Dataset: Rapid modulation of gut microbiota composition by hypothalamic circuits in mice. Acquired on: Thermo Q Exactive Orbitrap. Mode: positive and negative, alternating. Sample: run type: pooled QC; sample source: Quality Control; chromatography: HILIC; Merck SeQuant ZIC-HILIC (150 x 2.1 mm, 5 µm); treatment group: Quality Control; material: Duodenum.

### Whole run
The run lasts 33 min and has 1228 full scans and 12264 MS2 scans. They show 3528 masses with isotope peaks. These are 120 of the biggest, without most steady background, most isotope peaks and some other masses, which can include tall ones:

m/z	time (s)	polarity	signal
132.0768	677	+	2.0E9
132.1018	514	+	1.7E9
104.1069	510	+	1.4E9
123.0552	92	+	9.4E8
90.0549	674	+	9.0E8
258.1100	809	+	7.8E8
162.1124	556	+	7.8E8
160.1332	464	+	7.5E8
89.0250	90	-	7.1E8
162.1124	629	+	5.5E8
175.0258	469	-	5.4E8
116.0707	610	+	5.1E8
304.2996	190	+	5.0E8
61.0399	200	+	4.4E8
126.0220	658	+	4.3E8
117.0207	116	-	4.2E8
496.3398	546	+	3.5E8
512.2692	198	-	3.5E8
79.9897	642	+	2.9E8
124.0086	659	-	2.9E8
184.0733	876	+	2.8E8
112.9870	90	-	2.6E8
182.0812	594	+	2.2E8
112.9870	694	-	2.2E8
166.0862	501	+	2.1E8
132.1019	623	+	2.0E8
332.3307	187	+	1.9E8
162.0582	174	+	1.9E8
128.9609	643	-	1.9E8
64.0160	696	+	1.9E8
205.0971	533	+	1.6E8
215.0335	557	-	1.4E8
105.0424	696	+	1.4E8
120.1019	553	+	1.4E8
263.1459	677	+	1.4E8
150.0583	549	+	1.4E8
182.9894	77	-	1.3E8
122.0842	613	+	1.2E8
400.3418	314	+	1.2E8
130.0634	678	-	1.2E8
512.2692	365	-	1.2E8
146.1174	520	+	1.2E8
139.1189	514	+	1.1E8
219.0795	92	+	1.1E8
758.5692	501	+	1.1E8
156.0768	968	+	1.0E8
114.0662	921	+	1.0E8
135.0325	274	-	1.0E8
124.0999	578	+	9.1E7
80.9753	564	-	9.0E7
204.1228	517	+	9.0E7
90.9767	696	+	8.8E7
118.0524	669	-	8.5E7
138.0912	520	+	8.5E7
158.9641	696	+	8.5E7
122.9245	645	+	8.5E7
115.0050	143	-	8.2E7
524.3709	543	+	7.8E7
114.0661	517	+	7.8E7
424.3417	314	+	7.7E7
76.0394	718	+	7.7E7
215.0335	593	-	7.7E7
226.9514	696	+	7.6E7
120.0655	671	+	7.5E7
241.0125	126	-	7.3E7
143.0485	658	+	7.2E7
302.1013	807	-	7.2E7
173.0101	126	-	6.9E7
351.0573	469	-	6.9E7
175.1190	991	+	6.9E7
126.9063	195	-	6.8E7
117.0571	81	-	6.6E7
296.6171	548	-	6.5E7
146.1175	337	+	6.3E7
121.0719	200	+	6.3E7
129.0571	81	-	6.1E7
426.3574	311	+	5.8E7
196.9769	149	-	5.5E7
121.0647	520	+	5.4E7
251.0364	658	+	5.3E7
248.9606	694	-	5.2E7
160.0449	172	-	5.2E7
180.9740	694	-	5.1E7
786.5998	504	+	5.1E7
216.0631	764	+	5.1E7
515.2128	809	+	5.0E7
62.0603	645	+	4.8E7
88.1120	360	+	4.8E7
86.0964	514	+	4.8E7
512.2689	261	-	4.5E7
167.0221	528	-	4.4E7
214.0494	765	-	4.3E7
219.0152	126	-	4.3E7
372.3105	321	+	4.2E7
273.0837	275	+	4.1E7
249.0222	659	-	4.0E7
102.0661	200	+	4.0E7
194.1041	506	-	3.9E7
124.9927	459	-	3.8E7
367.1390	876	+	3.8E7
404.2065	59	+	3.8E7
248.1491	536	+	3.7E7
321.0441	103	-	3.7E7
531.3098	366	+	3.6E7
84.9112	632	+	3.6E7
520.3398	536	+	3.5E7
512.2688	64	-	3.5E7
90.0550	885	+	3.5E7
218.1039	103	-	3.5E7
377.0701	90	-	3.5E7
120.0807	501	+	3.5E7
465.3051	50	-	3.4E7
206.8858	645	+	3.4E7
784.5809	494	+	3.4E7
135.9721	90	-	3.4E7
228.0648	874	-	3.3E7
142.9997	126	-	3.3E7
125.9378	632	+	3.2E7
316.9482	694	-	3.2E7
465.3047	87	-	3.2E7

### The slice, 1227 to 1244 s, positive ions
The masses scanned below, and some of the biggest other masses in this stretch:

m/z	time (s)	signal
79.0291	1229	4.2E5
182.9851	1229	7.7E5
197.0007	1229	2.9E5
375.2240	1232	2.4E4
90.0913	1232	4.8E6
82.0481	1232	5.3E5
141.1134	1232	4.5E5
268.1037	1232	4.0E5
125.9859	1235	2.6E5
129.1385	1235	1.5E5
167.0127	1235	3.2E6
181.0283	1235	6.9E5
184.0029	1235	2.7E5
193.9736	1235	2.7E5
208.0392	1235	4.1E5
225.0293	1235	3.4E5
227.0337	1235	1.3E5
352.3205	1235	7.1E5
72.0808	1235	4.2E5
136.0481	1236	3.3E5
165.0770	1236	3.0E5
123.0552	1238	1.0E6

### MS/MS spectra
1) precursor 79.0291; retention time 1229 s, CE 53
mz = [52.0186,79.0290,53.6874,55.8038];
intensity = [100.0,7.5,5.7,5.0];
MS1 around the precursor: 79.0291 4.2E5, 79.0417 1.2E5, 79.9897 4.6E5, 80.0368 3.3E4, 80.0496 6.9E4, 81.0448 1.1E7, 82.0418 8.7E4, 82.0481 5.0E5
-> Ion C4H3N2+, likely [M+H]+ of C4H2N2; structure open. This scan alone may not settle the call.
Annotated peaks:
  79.0290 precursor
  52.0186 C3H2N+ (loss of HCN)
Candidates for C4H2N2 [M+H]+, with the chance of each:
  fumaronitrile, N#CC=CC#N (0.33)
  something else (0.67)

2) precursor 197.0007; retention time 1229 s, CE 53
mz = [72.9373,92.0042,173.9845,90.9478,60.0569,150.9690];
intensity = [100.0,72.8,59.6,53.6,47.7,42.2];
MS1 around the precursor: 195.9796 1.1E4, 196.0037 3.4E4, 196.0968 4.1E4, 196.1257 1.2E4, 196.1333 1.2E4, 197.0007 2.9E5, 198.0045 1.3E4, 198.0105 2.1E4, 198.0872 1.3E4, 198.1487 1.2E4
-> Reads as inorganic or metal-containing ion.

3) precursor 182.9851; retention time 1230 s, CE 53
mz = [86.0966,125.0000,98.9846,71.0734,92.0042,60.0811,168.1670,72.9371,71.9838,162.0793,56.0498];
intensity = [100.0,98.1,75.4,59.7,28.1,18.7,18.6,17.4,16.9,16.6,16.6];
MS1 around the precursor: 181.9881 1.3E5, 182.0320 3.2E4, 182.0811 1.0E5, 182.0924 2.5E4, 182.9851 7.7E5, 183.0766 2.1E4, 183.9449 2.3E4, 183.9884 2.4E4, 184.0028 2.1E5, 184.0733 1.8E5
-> Reads as inorganic or metal-containing ion. This scan alone may not settle the call.

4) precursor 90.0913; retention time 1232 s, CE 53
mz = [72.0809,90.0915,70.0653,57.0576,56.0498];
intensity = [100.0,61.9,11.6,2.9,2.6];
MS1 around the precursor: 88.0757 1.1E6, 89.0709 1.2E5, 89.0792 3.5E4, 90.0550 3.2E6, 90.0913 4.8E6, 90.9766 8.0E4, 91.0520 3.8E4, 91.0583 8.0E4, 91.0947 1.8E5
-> [M+H]+ of C4H11NO, probably Dimethylethanolamine, CN(C)CCO. Likely class: Organonitrogen compounds.
Annotated peaks:
  90.0915 precursor
  72.0809 C4H10N+ (loss of H2O)
Candidates for C4H11NO [M+H]+, with the chance of each:
  Dimethylethanolamine, CN(C)CCO (0.77)
  something else (0.23)

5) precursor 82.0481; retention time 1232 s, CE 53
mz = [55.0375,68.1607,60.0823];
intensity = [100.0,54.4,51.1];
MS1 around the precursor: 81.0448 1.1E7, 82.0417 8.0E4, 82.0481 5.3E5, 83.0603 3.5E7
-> Ion formula C4H5N2+; adduct and structure open. What was isolated is the M+1 isotope of that ion.

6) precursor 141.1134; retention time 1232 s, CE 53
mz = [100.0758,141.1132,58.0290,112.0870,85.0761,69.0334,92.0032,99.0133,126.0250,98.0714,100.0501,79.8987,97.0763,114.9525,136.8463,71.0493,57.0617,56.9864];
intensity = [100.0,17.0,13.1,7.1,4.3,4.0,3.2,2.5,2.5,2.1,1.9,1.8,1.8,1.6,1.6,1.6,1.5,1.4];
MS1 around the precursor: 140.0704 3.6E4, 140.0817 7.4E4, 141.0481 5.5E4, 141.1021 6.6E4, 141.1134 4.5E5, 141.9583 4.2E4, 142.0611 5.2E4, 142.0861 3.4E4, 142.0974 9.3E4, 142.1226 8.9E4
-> Ion formula C6H13N4+; adduct and structure open.

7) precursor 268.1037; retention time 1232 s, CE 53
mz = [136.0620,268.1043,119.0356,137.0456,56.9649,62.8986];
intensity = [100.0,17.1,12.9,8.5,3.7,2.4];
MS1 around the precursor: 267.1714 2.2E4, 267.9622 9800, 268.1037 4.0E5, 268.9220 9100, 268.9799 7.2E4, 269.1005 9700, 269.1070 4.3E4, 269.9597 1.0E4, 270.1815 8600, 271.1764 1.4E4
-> [M+H]+ of C10H13N5O4, probably Adenosine, Nc1ncnc2c1ncn2C1OC(CO)C(O)C1O.
Annotated peaks:
  268.1043 precursor
  137.0456 C5H5N4O+
  136.0620 C5H6N5+ protonated adenine
  119.0356 C5H3N4+
Candidates for C10H13N5O4 [M+H]+, with the chance of each:
  Adenosine, Nc1ncnc2c1ncn2C1OC(CO)C(O)C1O (0.84)
  something else (0.16)

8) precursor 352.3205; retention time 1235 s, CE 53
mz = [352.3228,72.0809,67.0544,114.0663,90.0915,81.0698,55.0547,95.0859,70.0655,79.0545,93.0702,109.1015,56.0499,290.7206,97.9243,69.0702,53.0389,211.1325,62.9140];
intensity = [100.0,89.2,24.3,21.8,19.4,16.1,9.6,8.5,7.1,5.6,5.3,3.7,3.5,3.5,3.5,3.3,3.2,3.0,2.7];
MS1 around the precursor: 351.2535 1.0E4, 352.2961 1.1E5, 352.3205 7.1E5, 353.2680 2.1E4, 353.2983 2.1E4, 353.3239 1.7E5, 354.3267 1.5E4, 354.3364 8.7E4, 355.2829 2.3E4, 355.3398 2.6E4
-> Tentatively 2-(dimethylamino)ethyl (9Z,12Z)-octadeca-9,12-dienoate, CCCCCC=CCC=CCCCCCCCC(=O)OCCN(C)C or a related isomer (C22H41NO2, [M+H]+).
Annotated peaks:
  352.3228 precursor
  109.1015 C8H13+
  95.0859 C7H11+
  93.0702 C7H9+
  90.0915 C4H12NO+
  81.0698 C6H9+
  79.0545 C6H7+
  72.0809 C4H10N+
  70.0655 C4H8N+
  67.0544 C5H7+
  55.0547 C4H7+

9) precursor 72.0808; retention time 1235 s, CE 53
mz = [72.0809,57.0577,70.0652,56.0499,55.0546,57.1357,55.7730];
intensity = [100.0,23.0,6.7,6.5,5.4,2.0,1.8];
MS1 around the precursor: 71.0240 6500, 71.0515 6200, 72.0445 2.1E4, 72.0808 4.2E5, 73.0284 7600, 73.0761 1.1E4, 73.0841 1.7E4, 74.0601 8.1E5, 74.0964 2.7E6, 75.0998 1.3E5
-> Ion formula C4H10N+; adduct and structure open. May be an in-source fragment.
Annotated peaks:
  72.0809 precursor
  56.0499 C3H6N+ (loss of CH4)
  55.0546 C4H7+ (loss of NH3)

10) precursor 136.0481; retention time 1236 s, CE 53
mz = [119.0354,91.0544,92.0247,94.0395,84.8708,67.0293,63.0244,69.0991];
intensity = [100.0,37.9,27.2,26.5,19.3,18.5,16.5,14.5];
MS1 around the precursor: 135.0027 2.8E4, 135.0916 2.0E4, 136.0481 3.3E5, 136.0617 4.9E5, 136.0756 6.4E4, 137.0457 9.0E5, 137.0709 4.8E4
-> Ion formula C4H7N3NaO+; adduct and structure open. This ion alone may not settle the call. The spectrum may be mixed.

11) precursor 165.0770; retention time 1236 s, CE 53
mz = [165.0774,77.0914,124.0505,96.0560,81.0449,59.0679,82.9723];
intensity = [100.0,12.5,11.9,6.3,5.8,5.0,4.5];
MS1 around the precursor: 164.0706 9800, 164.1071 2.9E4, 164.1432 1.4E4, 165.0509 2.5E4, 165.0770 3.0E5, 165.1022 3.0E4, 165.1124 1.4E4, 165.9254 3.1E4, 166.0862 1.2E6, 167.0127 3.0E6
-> Ion formula C7H9N4O+; adduct and structure open. This scan alone may not settle the call.
Annotated peaks:
  165.0774 precursor
  124.0505 C5H6N3O+ (loss of C2H3N)
  96.0560 C4H6N3+ (loss of C3H3NO)
  81.0449 C4H5N2+ (loss of C3H4N2O)

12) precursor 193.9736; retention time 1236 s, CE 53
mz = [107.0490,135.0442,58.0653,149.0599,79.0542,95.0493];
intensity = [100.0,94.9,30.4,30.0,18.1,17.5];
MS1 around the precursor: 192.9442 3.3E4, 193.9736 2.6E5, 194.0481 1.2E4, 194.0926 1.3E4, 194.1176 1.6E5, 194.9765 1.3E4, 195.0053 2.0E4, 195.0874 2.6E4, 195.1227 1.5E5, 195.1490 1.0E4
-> Not annotated.

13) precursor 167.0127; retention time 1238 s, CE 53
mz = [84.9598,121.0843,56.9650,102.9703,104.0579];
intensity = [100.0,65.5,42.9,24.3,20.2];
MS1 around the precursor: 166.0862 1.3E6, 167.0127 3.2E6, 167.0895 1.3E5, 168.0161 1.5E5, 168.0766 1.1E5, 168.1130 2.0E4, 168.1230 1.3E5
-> Reads as inorganic or metal-containing ion.

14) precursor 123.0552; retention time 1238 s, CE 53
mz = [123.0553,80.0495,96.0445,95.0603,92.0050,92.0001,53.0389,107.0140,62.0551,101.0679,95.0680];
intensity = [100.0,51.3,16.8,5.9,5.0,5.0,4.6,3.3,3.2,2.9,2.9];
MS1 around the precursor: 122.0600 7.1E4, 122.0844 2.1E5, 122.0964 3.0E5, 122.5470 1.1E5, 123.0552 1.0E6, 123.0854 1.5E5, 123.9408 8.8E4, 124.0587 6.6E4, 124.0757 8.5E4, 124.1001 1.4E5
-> [M+H]+ of C6H6N2O, probably Nicotinamide, NC(=O)c1cccnc1.
Annotated peaks:
  123.0553 precursor
  96.0445 C5H6NO+ (loss of HCN)
  95.0603 C5H7N2+ (loss of CO)
  80.0495 C5H6N+ (loss of HNCO)
  53.0389 C4H5+ (loss of C2H2N2O)
Candidates for C6H6N2O [M+H]+, with the chance of each:
  Nicotinamide, NC(=O)c1cccnc1 (0.88)
  Isonicotinamide, NC(=O)c1ccncc1 (0.04)
  something else (0.08)

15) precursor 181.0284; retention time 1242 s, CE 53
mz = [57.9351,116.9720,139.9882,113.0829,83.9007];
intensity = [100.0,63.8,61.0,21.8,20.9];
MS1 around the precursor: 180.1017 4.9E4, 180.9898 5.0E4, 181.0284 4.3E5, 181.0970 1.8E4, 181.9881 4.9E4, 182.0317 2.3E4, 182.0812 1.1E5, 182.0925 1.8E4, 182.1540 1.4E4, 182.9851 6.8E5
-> Reads as inorganic or metal-containing ion.

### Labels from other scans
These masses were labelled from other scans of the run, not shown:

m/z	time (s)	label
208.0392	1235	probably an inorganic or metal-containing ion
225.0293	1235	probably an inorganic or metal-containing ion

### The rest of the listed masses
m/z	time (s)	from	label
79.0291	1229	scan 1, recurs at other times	probably C4H2N2 [M+H]+ (perhaps background, or a peak's tail)
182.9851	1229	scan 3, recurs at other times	probably an inorganic or metal-containing ion (perhaps background, or a peak's tail)
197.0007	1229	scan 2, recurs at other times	probably an inorganic or metal-containing ion (perhaps background, or a peak's tail)
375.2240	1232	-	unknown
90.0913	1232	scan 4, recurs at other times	likely Dimethylethanolamine, C4H11NO [M+H]+ (perhaps background, or a peak's tail)
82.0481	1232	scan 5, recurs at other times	perhaps an isotope peak of C4H5N2+ (perhaps background, or a peak's tail)
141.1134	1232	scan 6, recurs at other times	probably C6H13N4+ (perhaps background, or a peak's tail)
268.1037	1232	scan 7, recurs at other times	likely Adenosine, C10H13N5O4 [M+H]+ (perhaps background, or a peak's tail)
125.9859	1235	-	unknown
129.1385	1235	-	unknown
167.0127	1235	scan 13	probably an inorganic or metal-containing ion
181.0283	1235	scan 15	probably an inorganic or metal-containing ion
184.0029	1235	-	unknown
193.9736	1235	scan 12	unknown
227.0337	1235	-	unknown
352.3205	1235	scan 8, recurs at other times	tentatively 2-(dimethylamino)ethyl (9Z,12Z)-octadeca-9,12-dienoate or an isomer, C22H41NO2 [M+H]+ (perhaps background, or a peak's tail)
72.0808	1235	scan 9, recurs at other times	C4H10N+ (perhaps background, or a peak's tail)
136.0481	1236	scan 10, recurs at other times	probably C4H7N3NaO+ (the spectrum may be mixed) (perhaps background, or a peak's tail)
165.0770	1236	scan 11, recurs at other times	probably C7H9N4O+ (perhaps background, or a peak's tail)
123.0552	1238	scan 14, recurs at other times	likely Nicotinamide, C6H6N2O [M+H]+ (perhaps background, or a peak's tail)